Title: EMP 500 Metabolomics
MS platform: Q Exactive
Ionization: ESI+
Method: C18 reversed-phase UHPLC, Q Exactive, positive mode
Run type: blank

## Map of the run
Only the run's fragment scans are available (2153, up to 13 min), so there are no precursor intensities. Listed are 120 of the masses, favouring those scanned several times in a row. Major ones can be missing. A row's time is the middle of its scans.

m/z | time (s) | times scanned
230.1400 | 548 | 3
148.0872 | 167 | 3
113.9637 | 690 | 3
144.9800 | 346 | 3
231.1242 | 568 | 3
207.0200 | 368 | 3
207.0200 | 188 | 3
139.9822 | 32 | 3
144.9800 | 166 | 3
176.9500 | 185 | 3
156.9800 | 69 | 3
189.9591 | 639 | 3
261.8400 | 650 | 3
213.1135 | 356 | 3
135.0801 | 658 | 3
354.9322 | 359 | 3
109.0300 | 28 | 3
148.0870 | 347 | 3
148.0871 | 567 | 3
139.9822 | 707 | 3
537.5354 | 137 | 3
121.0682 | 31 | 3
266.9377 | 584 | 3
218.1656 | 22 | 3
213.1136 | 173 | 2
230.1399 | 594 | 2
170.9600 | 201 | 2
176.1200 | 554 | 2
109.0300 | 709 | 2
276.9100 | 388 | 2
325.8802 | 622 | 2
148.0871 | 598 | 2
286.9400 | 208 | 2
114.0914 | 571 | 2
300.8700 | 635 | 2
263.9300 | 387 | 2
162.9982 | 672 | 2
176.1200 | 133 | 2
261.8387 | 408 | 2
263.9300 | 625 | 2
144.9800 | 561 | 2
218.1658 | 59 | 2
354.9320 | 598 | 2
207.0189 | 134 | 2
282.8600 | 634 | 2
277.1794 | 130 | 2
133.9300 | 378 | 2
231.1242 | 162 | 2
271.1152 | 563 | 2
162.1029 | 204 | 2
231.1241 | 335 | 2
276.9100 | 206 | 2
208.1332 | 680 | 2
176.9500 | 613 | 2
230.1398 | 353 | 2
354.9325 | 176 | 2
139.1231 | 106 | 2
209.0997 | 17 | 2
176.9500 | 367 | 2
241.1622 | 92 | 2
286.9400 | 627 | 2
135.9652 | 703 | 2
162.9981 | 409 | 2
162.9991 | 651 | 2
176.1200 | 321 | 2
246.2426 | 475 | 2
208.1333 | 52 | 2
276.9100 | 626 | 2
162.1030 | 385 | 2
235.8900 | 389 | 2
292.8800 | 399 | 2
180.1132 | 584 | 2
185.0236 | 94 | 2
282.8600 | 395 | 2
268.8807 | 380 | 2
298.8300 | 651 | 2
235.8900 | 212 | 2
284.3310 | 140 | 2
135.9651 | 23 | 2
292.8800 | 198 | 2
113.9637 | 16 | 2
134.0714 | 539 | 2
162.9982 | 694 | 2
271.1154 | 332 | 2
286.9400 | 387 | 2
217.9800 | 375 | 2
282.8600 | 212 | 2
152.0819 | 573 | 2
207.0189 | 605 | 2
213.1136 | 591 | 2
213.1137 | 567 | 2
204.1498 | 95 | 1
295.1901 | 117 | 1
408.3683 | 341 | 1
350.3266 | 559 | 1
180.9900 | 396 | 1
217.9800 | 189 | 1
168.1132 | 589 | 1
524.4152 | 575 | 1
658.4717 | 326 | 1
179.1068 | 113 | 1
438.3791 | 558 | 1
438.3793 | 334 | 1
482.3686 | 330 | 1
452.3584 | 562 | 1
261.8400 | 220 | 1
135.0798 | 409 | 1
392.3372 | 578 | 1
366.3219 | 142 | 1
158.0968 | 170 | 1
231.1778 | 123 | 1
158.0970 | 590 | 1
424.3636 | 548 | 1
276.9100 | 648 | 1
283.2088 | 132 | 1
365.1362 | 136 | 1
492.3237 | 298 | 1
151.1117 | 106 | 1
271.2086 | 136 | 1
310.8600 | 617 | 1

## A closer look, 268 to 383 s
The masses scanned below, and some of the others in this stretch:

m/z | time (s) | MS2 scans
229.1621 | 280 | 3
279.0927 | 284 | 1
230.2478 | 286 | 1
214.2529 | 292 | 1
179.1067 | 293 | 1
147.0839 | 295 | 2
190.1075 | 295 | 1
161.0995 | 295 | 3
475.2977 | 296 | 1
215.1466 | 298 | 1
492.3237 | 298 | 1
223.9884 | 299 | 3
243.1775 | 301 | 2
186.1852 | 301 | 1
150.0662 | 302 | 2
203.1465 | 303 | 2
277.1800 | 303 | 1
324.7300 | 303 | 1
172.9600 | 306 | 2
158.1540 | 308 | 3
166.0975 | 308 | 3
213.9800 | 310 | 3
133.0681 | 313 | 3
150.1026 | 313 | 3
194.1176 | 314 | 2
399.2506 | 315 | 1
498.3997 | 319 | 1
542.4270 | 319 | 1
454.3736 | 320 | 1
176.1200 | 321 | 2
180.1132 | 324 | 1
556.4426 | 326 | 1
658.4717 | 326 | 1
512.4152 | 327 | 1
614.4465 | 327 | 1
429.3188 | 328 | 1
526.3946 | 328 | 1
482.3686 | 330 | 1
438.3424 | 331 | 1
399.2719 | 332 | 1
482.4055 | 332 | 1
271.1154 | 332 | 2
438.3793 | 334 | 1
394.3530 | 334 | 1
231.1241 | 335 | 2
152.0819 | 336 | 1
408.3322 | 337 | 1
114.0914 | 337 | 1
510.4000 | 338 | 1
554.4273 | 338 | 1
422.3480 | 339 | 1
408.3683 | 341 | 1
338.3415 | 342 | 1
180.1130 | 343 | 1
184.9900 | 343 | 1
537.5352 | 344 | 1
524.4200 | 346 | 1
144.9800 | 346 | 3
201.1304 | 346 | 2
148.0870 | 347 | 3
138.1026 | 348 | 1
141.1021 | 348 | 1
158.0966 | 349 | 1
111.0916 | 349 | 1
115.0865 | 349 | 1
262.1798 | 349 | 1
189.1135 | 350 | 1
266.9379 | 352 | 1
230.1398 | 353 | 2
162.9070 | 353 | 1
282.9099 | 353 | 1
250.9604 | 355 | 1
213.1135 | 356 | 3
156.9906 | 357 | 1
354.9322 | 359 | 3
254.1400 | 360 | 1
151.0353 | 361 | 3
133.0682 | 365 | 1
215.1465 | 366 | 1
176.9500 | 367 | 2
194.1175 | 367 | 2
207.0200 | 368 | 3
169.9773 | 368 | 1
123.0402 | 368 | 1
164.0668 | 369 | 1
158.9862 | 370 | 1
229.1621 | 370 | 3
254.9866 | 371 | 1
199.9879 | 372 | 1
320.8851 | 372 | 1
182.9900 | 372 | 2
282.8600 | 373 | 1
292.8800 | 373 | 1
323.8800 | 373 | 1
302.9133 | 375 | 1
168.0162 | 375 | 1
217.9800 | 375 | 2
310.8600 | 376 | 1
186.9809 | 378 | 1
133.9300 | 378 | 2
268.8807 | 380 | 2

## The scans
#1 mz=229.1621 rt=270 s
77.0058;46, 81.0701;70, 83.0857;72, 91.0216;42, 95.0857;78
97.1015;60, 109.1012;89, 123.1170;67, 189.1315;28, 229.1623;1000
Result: C13H25OS+; most likely C13H24OS as [M+H]+. No structure assigned. (p = 0.80).
Annotated peaks: 77.0058 = C2H5OS+ (loss of C11H20); 81.0701 = C6H9+ (loss of C7H16OS); 83.0857 = C6H11+ (loss of C7H14OS); 91.0216 = C3H7OS+ (loss of C10H18); 95.0857 = C7H11+ (loss of C6H14OS); 97.1015 = C7H13+ (loss of C6H12OS); 109.1012 = C8H13+ (loss of C5H12OS); 123.1170 = C9H15+ (loss of C4H10OS); 189.1315 = C10H21OS+ (loss of C3H4); 229.1623 = C13H25OS+ (precursor)

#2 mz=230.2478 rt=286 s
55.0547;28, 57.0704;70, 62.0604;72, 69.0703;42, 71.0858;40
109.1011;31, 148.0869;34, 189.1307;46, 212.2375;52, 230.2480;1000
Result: C14H32NO+; most likely C14H31NO as [M+H]+. No structure assigned. (p = 0.81).
Annotated peaks: 55.0547 = C4H7+; 57.0704 = C4H9+ (loss of C10H23NO); 62.0604 = C2H8NO+ (loss of C12H24); 69.0703 = C5H9+; 71.0858 = C5H11+ (loss of C9H21NO); 109.1011 = C8H13+; 212.2375 = C14H30N+ (loss of H2O); 230.2480 = C14H32NO+ (precursor)

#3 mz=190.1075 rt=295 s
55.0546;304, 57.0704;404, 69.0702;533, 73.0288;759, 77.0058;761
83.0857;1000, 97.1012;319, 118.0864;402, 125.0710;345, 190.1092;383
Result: Tentative composition C8H16NO4+. (p = 0.82).
Annotated peaks: 55.0546 = C4H7+ (loss of C4H9NO4); 57.0704 = C4H9+ (loss of C4H7NO4); 69.0702 = C5H9+ (loss of C3H7NO4); 73.0288 = C3H5O2+ (loss of C5H11NO2); 83.0857 = C6H11+ (loss of C2H5NO4); 97.1012 = C7H13+ (loss of CH3NO4); 118.0864 = C5H12NO2+ (loss of C3H4O2); 190.1092 = C8H16NO4+ (precursor)

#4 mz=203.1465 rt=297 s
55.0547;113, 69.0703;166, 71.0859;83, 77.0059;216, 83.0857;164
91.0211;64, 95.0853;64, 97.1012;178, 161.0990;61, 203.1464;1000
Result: C11H23OS+; most likely C11H22OS as [M+H]+. No structure assigned. (p = 0.76).
Annotated peaks: 55.0547 = C4H7+ (loss of C7H16OS); 69.0703 = C5H9+ (loss of C6H14OS); 71.0859 = C5H11+ (loss of C6H12OS); 77.0059 = C2H5OS+ (loss of C9H18); 83.0857 = C6H11+ (loss of C5H12OS); 91.0211 = C3H7OS+ (loss of C8H16); 95.0853 = C7H11+; 97.1012 = C7H13+ (loss of C4H10OS); 161.0990 = C8H17OS+ (loss of C3H6); 203.1464 = C11H23OS+ (precursor)

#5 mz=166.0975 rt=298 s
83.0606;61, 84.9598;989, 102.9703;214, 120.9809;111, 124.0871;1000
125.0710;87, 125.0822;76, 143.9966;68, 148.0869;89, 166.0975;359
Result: Tentative composition C8H12N3O+.

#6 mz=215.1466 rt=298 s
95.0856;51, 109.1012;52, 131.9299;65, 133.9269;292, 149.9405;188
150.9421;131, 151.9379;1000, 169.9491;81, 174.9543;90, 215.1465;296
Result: Tentative composition C12H23OS+. The call may need more than this one scan. Much of the strong signal is not assigned to this ion.

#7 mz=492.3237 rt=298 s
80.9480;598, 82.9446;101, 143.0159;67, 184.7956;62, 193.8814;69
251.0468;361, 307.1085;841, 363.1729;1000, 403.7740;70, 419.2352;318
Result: C28H47NO4P+; most likely C28H43O4P as [M+NH4]+. No structure assigned. (p = 0.78).
Annotated peaks: 251.0468 = C12H12O4P+; 307.1085 = C16H20O4P+ (loss of C12H27N); 363.1729 = C20H28O4P+ (loss of C8H19N); 419.2352 = C24H36O4P+ (loss of C4H11N)
Candidates for C28H43O4P [M+NH4]+, with the chance of each: bis(2,4-ditert-butylphenyl) hydrogen phosphate, CC(C)(C)c1ccc(OP(=O)(O)Oc2ccc(C(C)(C)C)cc2C(C)(C)C)c(C(C)(C)C)c1, p=25%; none of these, p=75%

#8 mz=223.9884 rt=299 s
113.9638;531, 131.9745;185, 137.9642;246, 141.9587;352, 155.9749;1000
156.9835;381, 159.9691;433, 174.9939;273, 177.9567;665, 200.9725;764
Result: Likely inorganic or metal-containing ion. (p = 0.80)

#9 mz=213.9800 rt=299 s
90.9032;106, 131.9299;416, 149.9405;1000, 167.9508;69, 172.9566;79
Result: Likely inorganic or metal-containing ion. (p = 0.80)

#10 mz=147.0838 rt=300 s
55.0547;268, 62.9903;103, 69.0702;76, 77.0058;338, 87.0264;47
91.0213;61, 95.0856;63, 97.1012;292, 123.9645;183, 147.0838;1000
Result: C7H15OS+; most likely C7H14OS as [M+H]+. No structure assigned. (p = 0.85).
Annotated peaks: 55.0547 = C4H7+ (loss of C3H8OS); 62.9903 = CH3OS+ (loss of C6H12); 69.0702 = C5H9+ (loss of C2H6OS); 77.0058 = C2H5OS+ (loss of C5H10); 87.0264 = C4H7S+ (loss of C3H8O); 91.0213 = C3H7OS+ (loss of C4H8); 95.0856 = C7H11+; 97.1012 = C7H13+ (loss of H2OS); 147.0838 = C7H15OS+ (precursor)

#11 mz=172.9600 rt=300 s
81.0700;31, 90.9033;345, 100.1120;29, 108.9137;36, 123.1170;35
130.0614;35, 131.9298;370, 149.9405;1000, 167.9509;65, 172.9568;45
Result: Likely inorganic or metal-containing ion. (p = 0.80)

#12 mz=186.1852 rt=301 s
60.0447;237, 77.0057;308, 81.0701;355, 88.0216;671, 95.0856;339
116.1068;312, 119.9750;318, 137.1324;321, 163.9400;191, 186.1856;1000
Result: C11H24NO+; most likely C11H23NO as [M+H]+. No structure assigned. (p = 0.74).
Annotated peaks: 60.0447 = C2H6NO+ (loss of C9H18); 81.0701 = C6H9+; 95.0856 = C7H11+; 116.1068 = C6H14NO+ (loss of C5H10); 137.1324 = C10H17+; 186.1856 = C11H24NO+ (precursor)

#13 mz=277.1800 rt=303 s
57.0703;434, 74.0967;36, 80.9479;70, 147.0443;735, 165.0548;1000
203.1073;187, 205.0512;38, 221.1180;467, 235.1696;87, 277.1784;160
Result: [M+H]+ of C17H24O3; a weak lead is 3,5-Di-tert-butyl-4-hydroxycinnamic acid, (E)-, CC(C)(C)c1cc(C=CC(=O)O)cc(C(C)(C)C)c1O or something close to it. (p = 0.52). Likely class: Cinnamic acids and derivatives.
Annotated peaks: 57.0703 = C4H9+; 147.0443 = C9H7O2+ (loss of C8H18O); 165.0548 = C9H9O3+ (loss of C8H16); 203.1073 = C13H15O2+ (loss of C4H10O); 221.1180 = C13H17O3+ (loss of C4H8); 235.1696 = C15H23O2+ (loss of C2H2O); 277.1784 = C17H25O3+ (precursor)
Candidates for C17H24O3 [M+H]+, with the chance of each: 3,5-Di-tert-butyl-4-hydroxycinnamic acid, (E)-, CC(C)(C)c1cc(C=CC(=O)O)cc(C(C)(C)C)c1O, p=41%; 6,8-ditert-butyl-2-hydroxy-2,3-dihydrochromen-4-one, CC(C)(C)c1cc2c(c(C(C)(C)C)c1)OC(O)CC2=O, p=4%; none of these, p=55%

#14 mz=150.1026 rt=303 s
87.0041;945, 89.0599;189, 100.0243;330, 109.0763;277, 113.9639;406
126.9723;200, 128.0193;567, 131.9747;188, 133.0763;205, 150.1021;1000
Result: Composition C8H12N3+; not identified further. A better scan would help confirm this.

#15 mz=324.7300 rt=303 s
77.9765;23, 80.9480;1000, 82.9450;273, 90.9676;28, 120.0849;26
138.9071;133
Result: Likely inorganic or metal-containing ion. (p = 0.80)

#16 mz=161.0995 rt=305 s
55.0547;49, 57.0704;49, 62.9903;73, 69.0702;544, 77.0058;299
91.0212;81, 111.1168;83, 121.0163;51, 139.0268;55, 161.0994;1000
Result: C8H17OS+; most likely C8H16OS as [M+H]+. No structure assigned. (p = 0.85).
Annotated peaks: 55.0547 = C4H7+ (loss of C4H10OS); 57.0704 = C4H9+ (loss of C4H8OS); 62.9903 = CH3OS+ (loss of C7H14); 69.0702 = C5H9+ (loss of C3H8OS); 77.0058 = C2H5OS+ (loss of C6H12); 91.0212 = C3H7OS+ (loss of C5H10); 111.1168 = C8H15+ (loss of H2OS); 161.0994 = C8H17OS+ (precursor)
Candidates for C8H16OS [M+H]+, with the chance of each: 1-sulfinyloctane, CCCCCCCC=S=O, p=14%; 3-butyl-1-oxido-2,3,4,5-tetrahydrothiophen-1-ium, CCCCC1CC[S+]([O-])C1, p=4%; 2,4,6-trimethylthiane 1-oxide, CC1CC(C)S(=O)C(C)C1, p=4%; none of these, p=78%

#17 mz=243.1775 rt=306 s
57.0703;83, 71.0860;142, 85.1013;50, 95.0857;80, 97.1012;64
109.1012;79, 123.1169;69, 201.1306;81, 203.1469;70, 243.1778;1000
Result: Neutral losses: C3H6 to 201.1306. Formula candidates: C14H27OS+ 0.84. Under C14H27OS+: peaks explained: 203.1469 C11H23OS+, 201.1306 C11H21OS+, 123.1169 C9H15+, 109.1012 C8H13+, 97.1012 C7H13+, 95.0857 C7H11+, 85.1013 C6H13+, 71.0860 C5H11+, 57.0703 C4H9+.

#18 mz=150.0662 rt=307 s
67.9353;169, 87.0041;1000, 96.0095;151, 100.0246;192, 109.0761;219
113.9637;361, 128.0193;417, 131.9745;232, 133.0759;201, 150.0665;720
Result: No confident match or formula.

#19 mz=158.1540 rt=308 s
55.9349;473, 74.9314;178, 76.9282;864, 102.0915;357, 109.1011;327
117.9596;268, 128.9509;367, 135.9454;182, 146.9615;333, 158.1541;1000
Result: Tentative composition C9H20NO+.

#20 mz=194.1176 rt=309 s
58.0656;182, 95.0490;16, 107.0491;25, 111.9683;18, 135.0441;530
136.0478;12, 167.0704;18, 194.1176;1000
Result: [M]+ of C11H16NO2; best candidate, uncertain: (4-carboxyphenyl)methyl-trimethylazanium, C[N+](C)(C)Cc1ccc(C(=O)O)cc1. (p = 0.58).
Annotated peaks: 58.0656 = C3H8N+ (loss of C8H8O2); 107.0491 = C7H7O+ (loss of C4H9NO); 135.0441 = C8H7O2+ (loss of C3H9N); 194.1176 = C11H16NO2+ (precursor)
Candidates for C11H16NO2 [M]+, with the chance of each: (4-carboxyphenyl)methyl-trimethylazanium, C[N+](C)(C)Cc1ccc(C(=O)O)cc1, p=58%; (3-carboxyphenyl)methyl-trimethylazanium, C[N+](C)(C)Cc1cccc(C(=O)O)c1, p=6%; none of these, p=36%

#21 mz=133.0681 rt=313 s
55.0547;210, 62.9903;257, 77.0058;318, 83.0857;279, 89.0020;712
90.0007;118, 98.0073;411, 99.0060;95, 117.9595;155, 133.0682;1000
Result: C6H13OS+; most likely C6H12OS as [M+H]+. No structure assigned.

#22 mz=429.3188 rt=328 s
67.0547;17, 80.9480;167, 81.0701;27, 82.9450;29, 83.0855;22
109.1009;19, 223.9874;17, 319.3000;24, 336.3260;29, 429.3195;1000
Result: Composition C22H46NaO6+; not identified further. Another ion of the same compound would help confirm this.

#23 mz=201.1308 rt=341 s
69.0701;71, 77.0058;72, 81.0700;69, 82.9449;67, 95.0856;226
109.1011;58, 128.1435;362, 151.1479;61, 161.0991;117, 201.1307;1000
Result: Composition C11H21OS+; not identified further. (p = 0.99).
Annotated peaks: 69.0701 = C5H9+ (loss of C6H12OS); 77.0058 = C2H5OS+ (loss of C9H16); 81.0700 = C6H9+ (loss of C5H12OS); 95.0856 = C7H11+ (loss of C4H10OS); 109.1011 = C8H13+ (loss of C3H8OS); 151.1479 = C11H19+ (loss of H2OS); 161.0991 = C8H17OS+ (loss of C3H4); 201.1307 = C11H21OS+ (precursor)

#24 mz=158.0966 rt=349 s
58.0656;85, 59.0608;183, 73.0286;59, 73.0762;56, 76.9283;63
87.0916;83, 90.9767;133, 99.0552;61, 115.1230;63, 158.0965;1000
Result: No confident match or formula.

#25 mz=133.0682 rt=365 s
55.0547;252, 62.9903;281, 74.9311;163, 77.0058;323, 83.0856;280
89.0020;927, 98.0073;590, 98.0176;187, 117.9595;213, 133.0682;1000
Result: C6H13OS+; most likely C6H12OS as [M+H]+. No structure assigned.

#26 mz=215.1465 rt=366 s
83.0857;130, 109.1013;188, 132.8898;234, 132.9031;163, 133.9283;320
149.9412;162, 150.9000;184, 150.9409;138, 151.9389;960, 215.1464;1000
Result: Tentative composition C12H23OS+. The call may need more than this one scan. Much of the strong signal is not assigned to this ion.

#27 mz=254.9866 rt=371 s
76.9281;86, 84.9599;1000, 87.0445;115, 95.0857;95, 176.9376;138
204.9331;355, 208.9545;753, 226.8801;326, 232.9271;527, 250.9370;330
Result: Likely inorganic or metal-containing ion. (p = 0.65)

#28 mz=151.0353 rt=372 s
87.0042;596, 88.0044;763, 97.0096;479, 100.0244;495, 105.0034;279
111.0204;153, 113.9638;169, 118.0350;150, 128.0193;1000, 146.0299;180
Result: Likely magnesium adduct ion: MgC5H7N2O2+. (p = 0.64)

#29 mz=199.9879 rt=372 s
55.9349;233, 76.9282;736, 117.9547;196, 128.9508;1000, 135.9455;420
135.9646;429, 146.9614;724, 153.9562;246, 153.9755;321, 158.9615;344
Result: Likely inorganic or metal-containing ion. (p = 0.80)

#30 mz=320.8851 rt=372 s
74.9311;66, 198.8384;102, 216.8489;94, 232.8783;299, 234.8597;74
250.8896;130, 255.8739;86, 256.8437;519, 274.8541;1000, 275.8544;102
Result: Likely inorganic or metal-containing ion. (p = 0.80)

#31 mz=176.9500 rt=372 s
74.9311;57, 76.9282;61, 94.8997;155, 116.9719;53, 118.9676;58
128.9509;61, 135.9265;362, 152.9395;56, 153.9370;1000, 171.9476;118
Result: Likely inorganic or metal-containing ion. (p = 0.80)

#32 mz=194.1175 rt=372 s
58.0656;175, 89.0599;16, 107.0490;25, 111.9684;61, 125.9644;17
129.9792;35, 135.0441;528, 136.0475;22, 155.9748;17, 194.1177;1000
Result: C11H16NO2+; most likely C11H15NO2 as [M+H]+. No structure assigned. A better scan would help confirm this. (p = 0.83).
Annotated peaks: 58.0656 = C3H8N+ (loss of C8H8O2); 107.0490 = C7H7O+ (loss of C4H9NO); 135.0441 = C8H7O2+ (loss of C3H9N); 194.1177 = C11H16NO2+ (precursor)

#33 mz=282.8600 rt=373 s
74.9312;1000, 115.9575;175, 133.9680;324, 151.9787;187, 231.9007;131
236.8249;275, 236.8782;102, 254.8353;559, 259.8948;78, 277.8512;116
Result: Likely inorganic or metal-containing ion. (p = 0.80)

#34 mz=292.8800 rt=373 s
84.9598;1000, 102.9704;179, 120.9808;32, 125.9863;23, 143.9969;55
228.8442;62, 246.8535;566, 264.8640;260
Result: Likely inorganic or metal-containing ion. (p = 0.80)

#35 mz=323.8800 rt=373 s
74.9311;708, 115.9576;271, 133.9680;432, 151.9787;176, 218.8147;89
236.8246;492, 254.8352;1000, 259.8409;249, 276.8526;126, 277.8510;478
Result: Likely inorganic or metal-containing ion. (p = 0.80)

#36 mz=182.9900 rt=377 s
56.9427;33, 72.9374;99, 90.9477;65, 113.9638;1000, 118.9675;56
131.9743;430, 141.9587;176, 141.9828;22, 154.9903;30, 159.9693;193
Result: Likely inorganic or metal-containing ion. (p = 0.80)

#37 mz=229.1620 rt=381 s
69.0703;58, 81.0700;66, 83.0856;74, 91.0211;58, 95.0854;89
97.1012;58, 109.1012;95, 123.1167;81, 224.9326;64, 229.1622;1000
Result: C13H25OS+; most likely C13H24OS as [M+H]+. No structure assigned. (p = 0.77).
Annotated peaks: 69.0703 = C5H9+ (loss of C8H16OS); 81.0700 = C6H9+ (loss of C7H16OS); 83.0856 = C6H11+ (loss of C7H14OS); 91.0211 = C3H7OS+ (loss of C10H18); 95.0854 = C7H11+ (loss of C6H14OS); 97.1012 = C7H13+ (loss of C6H12OS); 109.1012 = C8H13+ (loss of C5H12OS); 123.1167 = C9H15+ (loss of C4H10OS); 229.1622 = C13H25OS+ (precursor)

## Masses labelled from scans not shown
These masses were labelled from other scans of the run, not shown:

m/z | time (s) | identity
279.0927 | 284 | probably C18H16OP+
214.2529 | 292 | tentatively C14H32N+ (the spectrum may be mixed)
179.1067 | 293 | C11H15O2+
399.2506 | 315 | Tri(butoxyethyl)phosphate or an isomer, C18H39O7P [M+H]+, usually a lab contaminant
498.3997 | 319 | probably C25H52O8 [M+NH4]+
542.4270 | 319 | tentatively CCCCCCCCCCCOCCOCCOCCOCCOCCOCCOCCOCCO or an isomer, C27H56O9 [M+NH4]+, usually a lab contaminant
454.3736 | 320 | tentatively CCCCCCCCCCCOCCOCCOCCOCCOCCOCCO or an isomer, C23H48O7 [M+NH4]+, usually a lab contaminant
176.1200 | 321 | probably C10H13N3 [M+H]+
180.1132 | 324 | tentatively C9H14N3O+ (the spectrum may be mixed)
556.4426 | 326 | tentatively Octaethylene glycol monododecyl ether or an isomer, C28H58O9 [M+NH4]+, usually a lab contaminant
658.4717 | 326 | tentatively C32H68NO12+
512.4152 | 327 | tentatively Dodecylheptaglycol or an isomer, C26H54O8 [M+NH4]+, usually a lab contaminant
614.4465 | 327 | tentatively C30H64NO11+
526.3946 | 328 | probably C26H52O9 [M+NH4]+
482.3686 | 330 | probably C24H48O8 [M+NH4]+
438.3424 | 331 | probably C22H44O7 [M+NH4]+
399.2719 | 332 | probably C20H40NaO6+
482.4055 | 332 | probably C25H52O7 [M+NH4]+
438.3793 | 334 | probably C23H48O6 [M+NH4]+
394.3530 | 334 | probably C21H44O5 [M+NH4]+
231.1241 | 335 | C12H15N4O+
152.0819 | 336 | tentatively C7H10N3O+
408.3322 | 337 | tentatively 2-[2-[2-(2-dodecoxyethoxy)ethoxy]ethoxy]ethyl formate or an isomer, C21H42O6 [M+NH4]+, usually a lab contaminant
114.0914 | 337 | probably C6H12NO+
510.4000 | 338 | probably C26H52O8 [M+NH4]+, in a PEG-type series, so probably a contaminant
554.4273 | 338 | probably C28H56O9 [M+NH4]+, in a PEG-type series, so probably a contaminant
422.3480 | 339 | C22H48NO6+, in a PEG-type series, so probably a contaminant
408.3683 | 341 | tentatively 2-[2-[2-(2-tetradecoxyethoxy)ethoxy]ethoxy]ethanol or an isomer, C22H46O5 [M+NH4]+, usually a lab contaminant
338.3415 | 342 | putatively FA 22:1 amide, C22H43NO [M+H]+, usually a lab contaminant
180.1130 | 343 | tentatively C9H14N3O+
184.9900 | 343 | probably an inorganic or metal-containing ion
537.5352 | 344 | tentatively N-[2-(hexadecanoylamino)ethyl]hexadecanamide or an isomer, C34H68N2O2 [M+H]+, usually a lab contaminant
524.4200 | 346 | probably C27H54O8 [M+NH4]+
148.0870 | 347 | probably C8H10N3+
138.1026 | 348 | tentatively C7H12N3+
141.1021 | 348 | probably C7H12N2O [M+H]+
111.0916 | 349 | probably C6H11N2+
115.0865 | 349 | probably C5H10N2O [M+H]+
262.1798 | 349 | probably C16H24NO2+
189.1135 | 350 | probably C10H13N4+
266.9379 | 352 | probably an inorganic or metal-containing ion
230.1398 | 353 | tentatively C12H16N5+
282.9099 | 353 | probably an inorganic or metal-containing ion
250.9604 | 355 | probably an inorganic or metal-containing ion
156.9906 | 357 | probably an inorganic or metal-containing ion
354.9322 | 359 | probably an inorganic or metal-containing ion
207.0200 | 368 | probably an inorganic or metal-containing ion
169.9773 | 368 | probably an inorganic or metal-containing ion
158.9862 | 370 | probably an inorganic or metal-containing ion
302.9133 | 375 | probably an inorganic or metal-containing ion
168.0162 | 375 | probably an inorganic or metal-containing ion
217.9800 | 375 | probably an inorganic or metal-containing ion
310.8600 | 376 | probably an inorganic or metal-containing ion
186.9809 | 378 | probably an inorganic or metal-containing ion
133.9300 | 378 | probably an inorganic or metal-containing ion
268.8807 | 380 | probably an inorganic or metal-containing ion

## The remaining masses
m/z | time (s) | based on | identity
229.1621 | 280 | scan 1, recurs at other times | probably C13H24OS [M+H]+ (perhaps background, or a peak's tail)
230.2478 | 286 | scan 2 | probably C14H31NO [M+H]+
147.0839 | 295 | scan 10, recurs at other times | probably C7H14OS [M+H]+ (perhaps background, or a peak's tail)
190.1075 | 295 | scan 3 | tentatively C8H16NO4+
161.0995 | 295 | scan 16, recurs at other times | probably C8H16OS [M+H]+ (perhaps background, or a peak's tail)
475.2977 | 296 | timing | probably [M+H]+ of the molecule that gives 492.3237 (C28H43O4P)
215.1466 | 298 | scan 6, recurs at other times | tentatively C12H23OS+ (the spectrum may be mixed) (perhaps background, or a peak's tail)
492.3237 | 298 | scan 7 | probably C28H43O4P [M+NH4]+
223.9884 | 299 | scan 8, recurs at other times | probably an inorganic or metal-containing ion (perhaps background, or a peak's tail)
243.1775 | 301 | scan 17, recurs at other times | unassigned (perhaps background, or a peak's tail)
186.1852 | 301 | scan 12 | probably C11H23NO [M+H]+
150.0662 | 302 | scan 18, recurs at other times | unassigned (perhaps background, or a peak's tail)
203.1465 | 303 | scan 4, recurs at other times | probably C11H22OS [M+H]+ (perhaps background, or a peak's tail)
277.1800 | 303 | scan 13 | tentatively 3,5-Di-tert-butyl-4-hydroxycinnamic acid, (E)- or an isomer, C17H24O3 [M+H]+, usually a lab contaminant
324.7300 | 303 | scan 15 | probably an inorganic or metal-containing ion
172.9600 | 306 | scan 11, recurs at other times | probably an inorganic or metal-containing ion (perhaps background, or a peak's tail)
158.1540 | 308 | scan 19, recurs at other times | tentatively C9H20NO+ (perhaps background, or a peak's tail)
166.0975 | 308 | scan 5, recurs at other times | tentatively C8H12N3O+ (perhaps background, or a peak's tail)
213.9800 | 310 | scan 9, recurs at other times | probably an inorganic or metal-containing ion (perhaps background, or a peak's tail)
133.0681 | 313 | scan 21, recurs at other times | probably C6H12OS [M+H]+ (perhaps background, or a peak's tail)
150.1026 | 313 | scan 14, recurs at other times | probably C8H12N3+ (perhaps background, or a peak's tail)
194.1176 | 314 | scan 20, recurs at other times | tentatively (4-carboxyphenyl)methyl-trimethylazanium, C11H16NO2 [M]+, usually a lab contaminant (perhaps background, or a peak's tail)
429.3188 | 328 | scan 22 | probably C22H46NaO6+
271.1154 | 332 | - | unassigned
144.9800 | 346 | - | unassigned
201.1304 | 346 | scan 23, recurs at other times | C11H21OS+ (perhaps background, or a peak's tail)
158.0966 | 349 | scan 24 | unassigned
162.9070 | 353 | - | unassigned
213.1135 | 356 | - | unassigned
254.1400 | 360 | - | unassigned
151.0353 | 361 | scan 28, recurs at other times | probably a magnesium adduct ion (perhaps background, or a peak's tail)
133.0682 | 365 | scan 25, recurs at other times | probably C6H12OS [M+H]+ (perhaps background, or a peak's tail)
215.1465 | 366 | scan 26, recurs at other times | tentatively C12H23OS+ (the spectrum may be mixed) (perhaps background, or a peak's tail)
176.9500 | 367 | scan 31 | probably an inorganic or metal-containing ion
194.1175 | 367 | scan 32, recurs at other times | probably C11H15NO2 [M+H]+ (perhaps background, or a peak's tail)
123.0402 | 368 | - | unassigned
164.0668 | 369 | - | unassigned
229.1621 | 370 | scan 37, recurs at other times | probably C13H24OS [M+H]+ (perhaps background, or a peak's tail)
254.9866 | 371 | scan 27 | probably an inorganic or metal-containing ion
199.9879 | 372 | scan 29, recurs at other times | probably an inorganic or metal-containing ion (perhaps background, or a peak's tail)
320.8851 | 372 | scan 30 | probably an inorganic or metal-containing ion
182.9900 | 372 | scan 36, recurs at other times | probably an inorganic or metal-containing ion (perhaps background, or a peak's tail)
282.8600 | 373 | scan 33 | probably an inorganic or metal-containing ion
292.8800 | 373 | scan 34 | probably an inorganic or metal-containing ion
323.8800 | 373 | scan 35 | probably an inorganic or metal-containing ion

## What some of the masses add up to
- At 298 s, 2 masses probably come from one molecule, C28H43O4P: 492.3237 [M+NH4]+ and 475.2977 [M+H]+.